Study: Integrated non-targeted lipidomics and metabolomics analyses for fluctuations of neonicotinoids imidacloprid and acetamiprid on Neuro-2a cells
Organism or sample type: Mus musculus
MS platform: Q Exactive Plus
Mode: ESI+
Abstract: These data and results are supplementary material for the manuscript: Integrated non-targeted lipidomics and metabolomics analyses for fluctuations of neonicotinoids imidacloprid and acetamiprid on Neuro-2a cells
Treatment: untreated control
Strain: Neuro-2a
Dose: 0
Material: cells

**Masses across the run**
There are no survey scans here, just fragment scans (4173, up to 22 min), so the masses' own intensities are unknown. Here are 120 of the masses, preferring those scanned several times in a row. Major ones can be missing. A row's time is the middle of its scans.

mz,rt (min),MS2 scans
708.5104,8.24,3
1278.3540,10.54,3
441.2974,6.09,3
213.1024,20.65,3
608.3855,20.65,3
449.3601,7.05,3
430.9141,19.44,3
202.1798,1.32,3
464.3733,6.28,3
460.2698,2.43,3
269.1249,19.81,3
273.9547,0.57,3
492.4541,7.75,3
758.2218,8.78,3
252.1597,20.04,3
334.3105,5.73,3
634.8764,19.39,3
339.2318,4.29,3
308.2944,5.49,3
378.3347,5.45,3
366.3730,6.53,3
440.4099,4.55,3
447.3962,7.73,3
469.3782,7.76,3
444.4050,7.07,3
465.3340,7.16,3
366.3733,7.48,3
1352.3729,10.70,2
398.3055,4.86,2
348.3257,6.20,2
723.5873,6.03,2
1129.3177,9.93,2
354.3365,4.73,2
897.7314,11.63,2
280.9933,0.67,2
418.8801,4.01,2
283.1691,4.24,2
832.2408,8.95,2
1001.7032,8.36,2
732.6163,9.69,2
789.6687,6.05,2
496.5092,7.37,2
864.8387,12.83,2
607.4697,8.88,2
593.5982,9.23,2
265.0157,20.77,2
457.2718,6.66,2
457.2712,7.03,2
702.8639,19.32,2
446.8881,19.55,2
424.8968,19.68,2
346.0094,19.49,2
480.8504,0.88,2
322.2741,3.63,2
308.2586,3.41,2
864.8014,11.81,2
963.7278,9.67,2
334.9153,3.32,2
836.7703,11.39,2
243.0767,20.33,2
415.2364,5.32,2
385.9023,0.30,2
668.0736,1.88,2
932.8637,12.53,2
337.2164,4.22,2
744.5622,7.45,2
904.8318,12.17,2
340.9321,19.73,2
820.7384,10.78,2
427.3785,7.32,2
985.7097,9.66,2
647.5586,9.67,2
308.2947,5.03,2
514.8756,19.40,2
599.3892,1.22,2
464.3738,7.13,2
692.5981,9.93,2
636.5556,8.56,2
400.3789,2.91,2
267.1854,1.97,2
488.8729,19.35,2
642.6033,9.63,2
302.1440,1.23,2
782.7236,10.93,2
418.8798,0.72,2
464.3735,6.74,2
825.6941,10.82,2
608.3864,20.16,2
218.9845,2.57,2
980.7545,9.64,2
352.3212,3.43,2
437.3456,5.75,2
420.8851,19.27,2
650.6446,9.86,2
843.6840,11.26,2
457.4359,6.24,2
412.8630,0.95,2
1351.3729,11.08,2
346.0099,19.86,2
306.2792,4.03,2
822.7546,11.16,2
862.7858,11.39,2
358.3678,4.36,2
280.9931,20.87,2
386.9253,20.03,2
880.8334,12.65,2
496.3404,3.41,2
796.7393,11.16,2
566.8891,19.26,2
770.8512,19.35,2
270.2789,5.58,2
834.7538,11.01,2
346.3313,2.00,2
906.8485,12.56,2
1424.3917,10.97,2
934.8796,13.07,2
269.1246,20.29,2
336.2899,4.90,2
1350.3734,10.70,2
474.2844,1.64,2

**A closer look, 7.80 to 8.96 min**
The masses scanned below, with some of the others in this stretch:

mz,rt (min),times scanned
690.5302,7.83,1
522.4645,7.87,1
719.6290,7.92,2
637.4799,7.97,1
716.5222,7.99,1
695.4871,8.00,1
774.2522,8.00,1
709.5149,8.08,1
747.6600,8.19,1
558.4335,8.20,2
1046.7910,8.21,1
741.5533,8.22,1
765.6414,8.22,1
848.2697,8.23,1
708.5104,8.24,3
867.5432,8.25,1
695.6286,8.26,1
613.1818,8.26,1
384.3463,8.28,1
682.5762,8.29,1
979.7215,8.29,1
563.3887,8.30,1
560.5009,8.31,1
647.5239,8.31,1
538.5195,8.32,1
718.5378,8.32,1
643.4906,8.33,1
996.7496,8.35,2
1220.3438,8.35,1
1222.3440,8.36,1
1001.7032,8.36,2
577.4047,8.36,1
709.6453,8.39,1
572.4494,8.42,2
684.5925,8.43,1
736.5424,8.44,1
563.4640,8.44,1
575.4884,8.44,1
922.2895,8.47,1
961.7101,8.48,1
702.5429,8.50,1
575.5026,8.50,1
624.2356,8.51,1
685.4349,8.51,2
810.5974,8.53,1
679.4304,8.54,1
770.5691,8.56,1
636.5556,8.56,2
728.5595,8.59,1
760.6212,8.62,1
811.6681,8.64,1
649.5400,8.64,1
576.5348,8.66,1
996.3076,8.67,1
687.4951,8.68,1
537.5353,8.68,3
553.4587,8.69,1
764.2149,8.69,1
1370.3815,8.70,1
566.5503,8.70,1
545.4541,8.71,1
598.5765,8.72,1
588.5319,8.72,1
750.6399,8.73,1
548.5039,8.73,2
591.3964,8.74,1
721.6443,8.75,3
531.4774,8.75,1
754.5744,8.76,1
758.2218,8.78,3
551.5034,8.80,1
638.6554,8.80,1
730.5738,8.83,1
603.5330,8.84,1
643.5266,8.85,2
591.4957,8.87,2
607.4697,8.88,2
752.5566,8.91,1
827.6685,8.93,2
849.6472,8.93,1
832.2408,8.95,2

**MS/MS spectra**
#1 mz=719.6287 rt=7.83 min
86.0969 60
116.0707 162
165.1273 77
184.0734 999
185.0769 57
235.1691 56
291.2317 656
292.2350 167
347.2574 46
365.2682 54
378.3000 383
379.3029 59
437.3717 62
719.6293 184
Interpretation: Fragments with one fitting formula: 116.0707 C5H10NO2+, 86.0969 C5H12N+. No formula scored well. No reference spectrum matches.

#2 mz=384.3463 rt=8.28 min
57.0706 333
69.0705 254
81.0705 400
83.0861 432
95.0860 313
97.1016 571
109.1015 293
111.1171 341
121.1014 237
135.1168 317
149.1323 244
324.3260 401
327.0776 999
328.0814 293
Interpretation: Neutral losses: C2H4O2 to 324.3260. Peaks explained: 324.3260 C21H42NO+, 97.1016 C7H13+, 83.0861 C6H11+, 81.0705 C6H9+. Likely formula C23H45NO3 ([M+H]+, ion C23H46NO3+). (p = 0.82).
Ranked candidates for C23H45NO3 [M+H]+: 23-amino-23-oxotricosanoic acid, NC(=O)CCCCCCCCCCCCCCCCCCCCCC(=O)O (0.18); none of these (0.82)

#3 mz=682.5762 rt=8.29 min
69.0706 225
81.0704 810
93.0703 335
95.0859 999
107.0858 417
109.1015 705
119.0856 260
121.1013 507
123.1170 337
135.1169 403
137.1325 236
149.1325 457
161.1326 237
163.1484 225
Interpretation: Formula candidates: C44H76NO4+, score 0.85. Assuming C44H76NO4+: assigned product ions: 149.1325 C11H17+, 135.1169 C10H15+, 109.1015 C8H13+, 107.0858 C8H11+, 95.0859 C7H11+, 81.0704 C6H9+. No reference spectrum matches.

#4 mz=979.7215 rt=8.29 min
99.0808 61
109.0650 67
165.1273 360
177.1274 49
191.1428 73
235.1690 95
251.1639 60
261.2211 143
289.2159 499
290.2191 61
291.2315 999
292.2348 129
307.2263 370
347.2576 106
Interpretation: Fragments with one fitting formula: 109.0650 C7H9O+, 99.0808 C6H11O+. No formula scored well. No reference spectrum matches.

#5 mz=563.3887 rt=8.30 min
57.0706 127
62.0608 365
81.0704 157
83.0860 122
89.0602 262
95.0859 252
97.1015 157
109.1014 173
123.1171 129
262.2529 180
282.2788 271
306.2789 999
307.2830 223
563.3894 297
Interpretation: Best ion formula, uncertain: C40H51O2+. The call may need more than this one scan. Much of the strong signal is not assigned to this ion.

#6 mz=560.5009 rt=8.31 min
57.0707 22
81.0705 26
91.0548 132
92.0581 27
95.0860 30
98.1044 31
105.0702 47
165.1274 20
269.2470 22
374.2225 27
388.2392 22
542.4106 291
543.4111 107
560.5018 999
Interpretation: Fragment formulas: 105.0702 C8H9+, 95.0860 C7H11+, 91.0548 C7H7+. Best ion formula, uncertain: C34H67NNaO3+.

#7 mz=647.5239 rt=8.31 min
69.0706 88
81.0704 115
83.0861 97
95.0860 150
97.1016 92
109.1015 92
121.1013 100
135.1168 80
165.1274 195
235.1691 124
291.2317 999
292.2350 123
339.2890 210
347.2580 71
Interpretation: Best ion formula, uncertain: C40H71O6+. (p = 0.69)

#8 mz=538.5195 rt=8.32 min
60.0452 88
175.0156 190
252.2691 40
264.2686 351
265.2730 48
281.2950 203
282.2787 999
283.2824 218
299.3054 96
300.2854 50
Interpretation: Lipid: Cer 18:1;O2/16:0 (C34H67NO3, [M+H]+).

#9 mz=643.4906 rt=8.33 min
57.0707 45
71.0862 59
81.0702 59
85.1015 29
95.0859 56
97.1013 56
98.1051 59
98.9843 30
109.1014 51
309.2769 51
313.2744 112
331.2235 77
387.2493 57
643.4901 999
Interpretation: Fragments with one fitting formula: 109.1014 C8H13+, 97.1013 C7H13+, 95.0859 C7H11+, 81.0702 C6H9+, 71.0862 C5H11+. No formula scored well. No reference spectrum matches.

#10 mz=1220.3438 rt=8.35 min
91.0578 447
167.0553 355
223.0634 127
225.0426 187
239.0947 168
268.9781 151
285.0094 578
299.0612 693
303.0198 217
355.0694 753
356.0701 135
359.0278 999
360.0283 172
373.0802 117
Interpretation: Reads as siloxane background ion. (p = 0.95)

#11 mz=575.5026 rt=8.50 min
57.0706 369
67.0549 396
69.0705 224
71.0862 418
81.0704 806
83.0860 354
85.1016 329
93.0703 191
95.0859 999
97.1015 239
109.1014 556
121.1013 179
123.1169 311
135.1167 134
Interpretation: Composition C37H67O4+; not identified further. (p = 1.00) Likely class: Glycerolipids.

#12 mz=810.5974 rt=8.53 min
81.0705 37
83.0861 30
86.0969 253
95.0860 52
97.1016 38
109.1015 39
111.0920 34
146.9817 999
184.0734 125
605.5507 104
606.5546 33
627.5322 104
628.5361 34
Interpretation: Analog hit: PC 34:1 | [M+Na]+ | delta +28.0313 | +C2H4. Ion C44H86NNaO8P+, neutral C44H86NO8P. Suggests C2H4 more (chain two carbons longer, or two methyls). The link is tentative.

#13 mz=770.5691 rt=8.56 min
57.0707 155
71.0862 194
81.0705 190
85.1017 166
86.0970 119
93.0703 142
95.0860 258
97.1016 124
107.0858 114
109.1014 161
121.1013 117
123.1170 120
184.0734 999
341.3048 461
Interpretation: Composition C43H81NO8P+; not identified further. (p = 1.00) Likely class: Glycerophospholipids.

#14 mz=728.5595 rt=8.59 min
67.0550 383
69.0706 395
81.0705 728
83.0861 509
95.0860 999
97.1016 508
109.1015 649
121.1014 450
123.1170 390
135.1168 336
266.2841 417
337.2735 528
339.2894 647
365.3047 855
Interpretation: Peaks explained: 95.0860 C7H11+, 81.0705 C6H9+. Likely formula C41H78NO7P ([M+H]+, ion C41H79NO7P+). (p = 0.96)

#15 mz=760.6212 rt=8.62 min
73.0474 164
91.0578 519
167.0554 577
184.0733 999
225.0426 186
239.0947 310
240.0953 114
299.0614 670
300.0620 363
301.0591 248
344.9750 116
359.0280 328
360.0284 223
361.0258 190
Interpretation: ether phosphatidylcholine; PC O-35:1; C43H86NO7P; [M+H]+.

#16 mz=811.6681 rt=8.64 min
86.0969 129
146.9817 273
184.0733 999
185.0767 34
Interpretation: Assigned product ions: 184.0733 C5H15NO4P+, 86.0969 C5H12N+. Lipid SM 42:3;O2 (C47H91N2O6P, [M+H]+); chains and positions are not fixed. (p = 0.94)

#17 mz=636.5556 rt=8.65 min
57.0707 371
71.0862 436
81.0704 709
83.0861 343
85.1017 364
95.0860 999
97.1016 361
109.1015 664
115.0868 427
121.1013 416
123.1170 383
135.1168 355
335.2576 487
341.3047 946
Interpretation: Composition C39H74NO5+; not identified further. (p = 0.99) Likely class: Glycerolipids.

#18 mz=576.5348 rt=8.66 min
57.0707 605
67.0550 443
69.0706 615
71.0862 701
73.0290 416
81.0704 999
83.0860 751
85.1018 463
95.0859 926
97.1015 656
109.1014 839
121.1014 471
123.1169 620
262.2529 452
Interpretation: Assigned product ions: 109.1014 C8H13+, 97.1015 C7H13+, 95.0859 C7H11+, 83.0860 C6H11+, 81.0704 C6H9+, 71.0862 C5H11+. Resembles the [M+H-H2O]+ spectrum of DG 34:1 (m/z 577.5190); the precursor differs by +HN -O. Ion formula C37H70NO3+. Probably O replaced by NH (such as acid to amide); the site is not known. The scaffold is a hypothesis.

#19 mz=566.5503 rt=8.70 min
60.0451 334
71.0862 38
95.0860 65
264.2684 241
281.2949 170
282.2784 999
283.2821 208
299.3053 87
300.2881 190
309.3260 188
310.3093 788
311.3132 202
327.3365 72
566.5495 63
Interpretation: Composition C36H72NO3+; not identified further. This scan alone may not settle the call.

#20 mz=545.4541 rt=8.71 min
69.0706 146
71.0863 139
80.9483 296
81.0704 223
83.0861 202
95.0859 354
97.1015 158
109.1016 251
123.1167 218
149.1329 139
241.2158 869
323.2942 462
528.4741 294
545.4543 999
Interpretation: Likely formula C33H62O4 ([M+Na]+, ion C33H62NaO4+). Another ion of the same compound would help confirm this. (p = 0.76)

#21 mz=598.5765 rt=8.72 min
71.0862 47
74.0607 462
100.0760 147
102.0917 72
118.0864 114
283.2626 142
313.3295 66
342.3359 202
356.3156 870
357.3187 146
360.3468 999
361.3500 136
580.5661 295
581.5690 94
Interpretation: Composition C37H76NO4+; not identified further.

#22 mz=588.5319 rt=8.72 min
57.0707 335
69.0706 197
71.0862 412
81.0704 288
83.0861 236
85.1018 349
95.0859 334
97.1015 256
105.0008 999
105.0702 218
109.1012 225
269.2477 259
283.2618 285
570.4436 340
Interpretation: Composition C36H71NNaO3+; not identified further. Another ion of the same compound would help confirm this. (p = 0.92)

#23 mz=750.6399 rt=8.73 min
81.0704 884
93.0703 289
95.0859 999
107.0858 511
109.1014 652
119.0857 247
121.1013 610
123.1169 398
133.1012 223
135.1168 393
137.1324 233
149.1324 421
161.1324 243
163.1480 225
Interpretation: Formula candidates: C49H84NO4+, score 0.83. Assuming C49H84NO4+: assigned ions: 109.1014 C8H13+, 107.0858 C8H11+, 95.0859 C7H11+, 81.0704 C6H9+. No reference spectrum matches.

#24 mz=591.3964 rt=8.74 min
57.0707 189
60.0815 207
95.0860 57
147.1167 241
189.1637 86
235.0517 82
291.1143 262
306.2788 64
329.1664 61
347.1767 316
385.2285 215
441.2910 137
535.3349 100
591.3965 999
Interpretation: Neutral losses: C4H8 to 535.3349. Assigned product ions: 535.3349 C34H48O3P+, 291.1143 C16H20O3P+, 235.0517 C12H12O3P+, 189.1637 C14H21+, 147.1167 C11H15+, 57.0707 C4H9+. Best ion formula, uncertain: C38H56O3P+. (p = 0.69) Likely class: Benzene and substituted derivatives.

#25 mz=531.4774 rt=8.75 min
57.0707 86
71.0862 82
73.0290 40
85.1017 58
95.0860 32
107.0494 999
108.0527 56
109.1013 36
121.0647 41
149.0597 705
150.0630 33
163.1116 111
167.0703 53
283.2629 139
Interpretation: Likely Irganox 1076, CCCCCCCCCCCCCCCCCCOC(=O)CCc1cc(C(C)(C)C)c(O)c(C(C)(C)C)c1 or a close isomer (C35H62O3, [M+H]+). (p = 0.75) Likely class: Fatty Acyls.

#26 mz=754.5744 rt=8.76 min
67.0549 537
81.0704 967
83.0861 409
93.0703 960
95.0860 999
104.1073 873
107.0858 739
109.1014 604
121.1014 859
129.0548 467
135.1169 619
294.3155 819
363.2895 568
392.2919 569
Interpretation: Peaks explained: 294.3155 C20H40N+, 107.0858 C8H11+, 104.1073 C5H14NO+, 95.0860 C7H11+, 93.0703 C7H9+, 81.0704 C6H9+. Composition C43H81NO7P+; not identified further. (p = 1.00)

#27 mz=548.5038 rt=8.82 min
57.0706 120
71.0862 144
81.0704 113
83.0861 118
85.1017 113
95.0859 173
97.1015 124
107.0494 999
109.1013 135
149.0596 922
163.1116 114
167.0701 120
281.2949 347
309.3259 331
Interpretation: Comes out with scan 25, and together they fit one molecule, C35H62O3, as [M+H]+ there and [M+NH4]+ here. Likely Irganox 1076, CCCCCCCCCCCCCCCCCCOC(=O)CCc1cc(C(C)(C)C)c(O)c(C(C)(C)C)c1 or a close isomer (C35H62O3, [M+NH4]+). (p = 0.78) Likely class: Fatty Acyls. This scan alone may not settle the call.

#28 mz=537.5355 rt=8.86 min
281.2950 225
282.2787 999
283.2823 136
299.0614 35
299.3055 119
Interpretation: Composition C34H69N2O2+; not identified further.

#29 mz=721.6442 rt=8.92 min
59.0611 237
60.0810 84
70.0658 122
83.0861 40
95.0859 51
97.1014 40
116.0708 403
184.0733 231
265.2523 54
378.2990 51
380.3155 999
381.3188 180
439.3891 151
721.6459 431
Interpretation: Fragments with one fitting formula: 116.0708 C5H10NO2+, 95.0859 C7H11+, 70.0658 C4H8N+, 60.0810 C3H10N+, 59.0611 C2H7N2+. No formula scored well. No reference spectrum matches.

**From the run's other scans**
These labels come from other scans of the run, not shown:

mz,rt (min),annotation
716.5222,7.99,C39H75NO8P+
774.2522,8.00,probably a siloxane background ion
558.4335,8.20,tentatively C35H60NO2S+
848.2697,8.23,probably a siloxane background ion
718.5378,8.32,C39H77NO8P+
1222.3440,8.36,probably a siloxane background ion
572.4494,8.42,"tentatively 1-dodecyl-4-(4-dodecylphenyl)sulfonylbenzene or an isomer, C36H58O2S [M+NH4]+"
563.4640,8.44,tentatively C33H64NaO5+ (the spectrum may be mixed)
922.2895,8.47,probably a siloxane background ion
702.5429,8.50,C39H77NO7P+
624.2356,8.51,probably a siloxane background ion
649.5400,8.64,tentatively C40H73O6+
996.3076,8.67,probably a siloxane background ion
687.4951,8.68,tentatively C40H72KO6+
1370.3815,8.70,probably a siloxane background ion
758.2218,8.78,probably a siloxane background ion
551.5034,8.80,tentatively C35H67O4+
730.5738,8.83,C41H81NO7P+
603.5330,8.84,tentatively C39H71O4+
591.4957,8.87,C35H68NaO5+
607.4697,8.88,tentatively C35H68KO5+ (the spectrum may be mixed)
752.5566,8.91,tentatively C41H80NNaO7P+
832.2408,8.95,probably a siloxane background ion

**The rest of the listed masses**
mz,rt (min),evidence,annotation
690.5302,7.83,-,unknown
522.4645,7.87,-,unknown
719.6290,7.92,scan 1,unknown
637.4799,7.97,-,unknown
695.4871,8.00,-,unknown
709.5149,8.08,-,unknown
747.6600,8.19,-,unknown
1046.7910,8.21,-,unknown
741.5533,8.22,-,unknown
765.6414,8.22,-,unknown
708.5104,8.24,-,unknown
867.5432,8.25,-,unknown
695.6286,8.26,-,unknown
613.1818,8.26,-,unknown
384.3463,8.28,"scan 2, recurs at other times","probably C23H45NO3 [M+H]+ (perhaps background, or a peak's tail)"
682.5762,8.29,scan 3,unknown
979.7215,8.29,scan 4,unknown
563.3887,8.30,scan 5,tentatively C40H51O2+ (the spectrum may be mixed)
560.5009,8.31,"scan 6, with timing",probably [M+Na]+ of the molecule that gives 538.5195 (Cer 18:1;O2/16:0)
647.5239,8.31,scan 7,tentatively C40H71O6+
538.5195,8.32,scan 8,"Cer 18:1;O2/16:0, C34H67NO3 [M+H]+"
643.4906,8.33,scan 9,unknown
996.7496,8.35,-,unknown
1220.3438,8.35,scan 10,probably a siloxane background ion
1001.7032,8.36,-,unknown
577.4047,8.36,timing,probably [M+Na]+ of the molecule that gives 572.4494 (tentatively 1-dodecyl-4-(4-dodecylphenyl)sulfonylbenzene or an isomer)
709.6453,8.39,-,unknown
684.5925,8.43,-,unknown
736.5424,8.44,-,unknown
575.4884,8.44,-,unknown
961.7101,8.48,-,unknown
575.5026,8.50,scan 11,C37H67O4+
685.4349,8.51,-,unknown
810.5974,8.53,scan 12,probably C44H86NO8P [M+Na]+
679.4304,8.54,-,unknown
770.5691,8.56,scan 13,C43H81NO8P+
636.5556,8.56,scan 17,C39H74NO5+
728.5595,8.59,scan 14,probably C41H78NO7P [M+H]+
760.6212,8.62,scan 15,"PC O-35:1, C43H86NO7P [M+H]+"
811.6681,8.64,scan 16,"SM 42:3;O2, C47H91N2O6P [M+H]+"
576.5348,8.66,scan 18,C37H70NO3+
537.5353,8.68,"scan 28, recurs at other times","probably C34H69N2O2+ (perhaps background, or a peak's tail)"
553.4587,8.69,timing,"probably [M+Na]+ of the molecule that gives 531.4774 (likely Irganox 1076 or an isomer), usually a lab contaminant"
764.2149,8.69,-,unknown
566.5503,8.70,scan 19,probably C36H72NO3+
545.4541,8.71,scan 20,probably C33H62O4 [M+Na]+
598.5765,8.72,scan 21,probably C37H76NO4+
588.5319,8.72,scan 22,probably C36H71NNaO3+
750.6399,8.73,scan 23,unknown
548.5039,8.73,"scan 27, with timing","probably [M+NH4]+ of the molecule that gives 531.4774 (likely Irganox 1076 or an isomer), usually a lab contaminant"
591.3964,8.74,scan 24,tentatively C38H56O3P+
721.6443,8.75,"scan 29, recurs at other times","unknown (perhaps background, or a peak's tail)"
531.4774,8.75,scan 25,"likely Irganox 1076 or an isomer, C35H62O3 [M+H]+, usually a lab contaminant"
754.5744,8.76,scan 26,C43H81NO7P+
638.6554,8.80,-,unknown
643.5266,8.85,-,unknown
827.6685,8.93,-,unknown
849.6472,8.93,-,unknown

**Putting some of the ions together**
- At 8.32 min, 2 masses probably come from one molecule, Cer 18:1;O2/16:0 (C34H67NO3): 538.5195 [M+H]+ and 560.5009 [M+Na]+.
- At 8.42 min, 2 masses probably come from one molecule, tentatively 1-dodecyl-4-(4-dodecylphenyl)sulfonylbenzene or an isomer (C36H58O2S): 572.4494 [M+NH4]+ and 577.4047 [M+Na]+.
- At 8.75 min, 3 masses probably come from one molecule, likely Irganox 1076 or an isomer (C35H62O3), usually a lab contaminant: 531.4774 [M+H]+, 553.4587 [M+Na]+ and 548.5039 [M+NH4]+.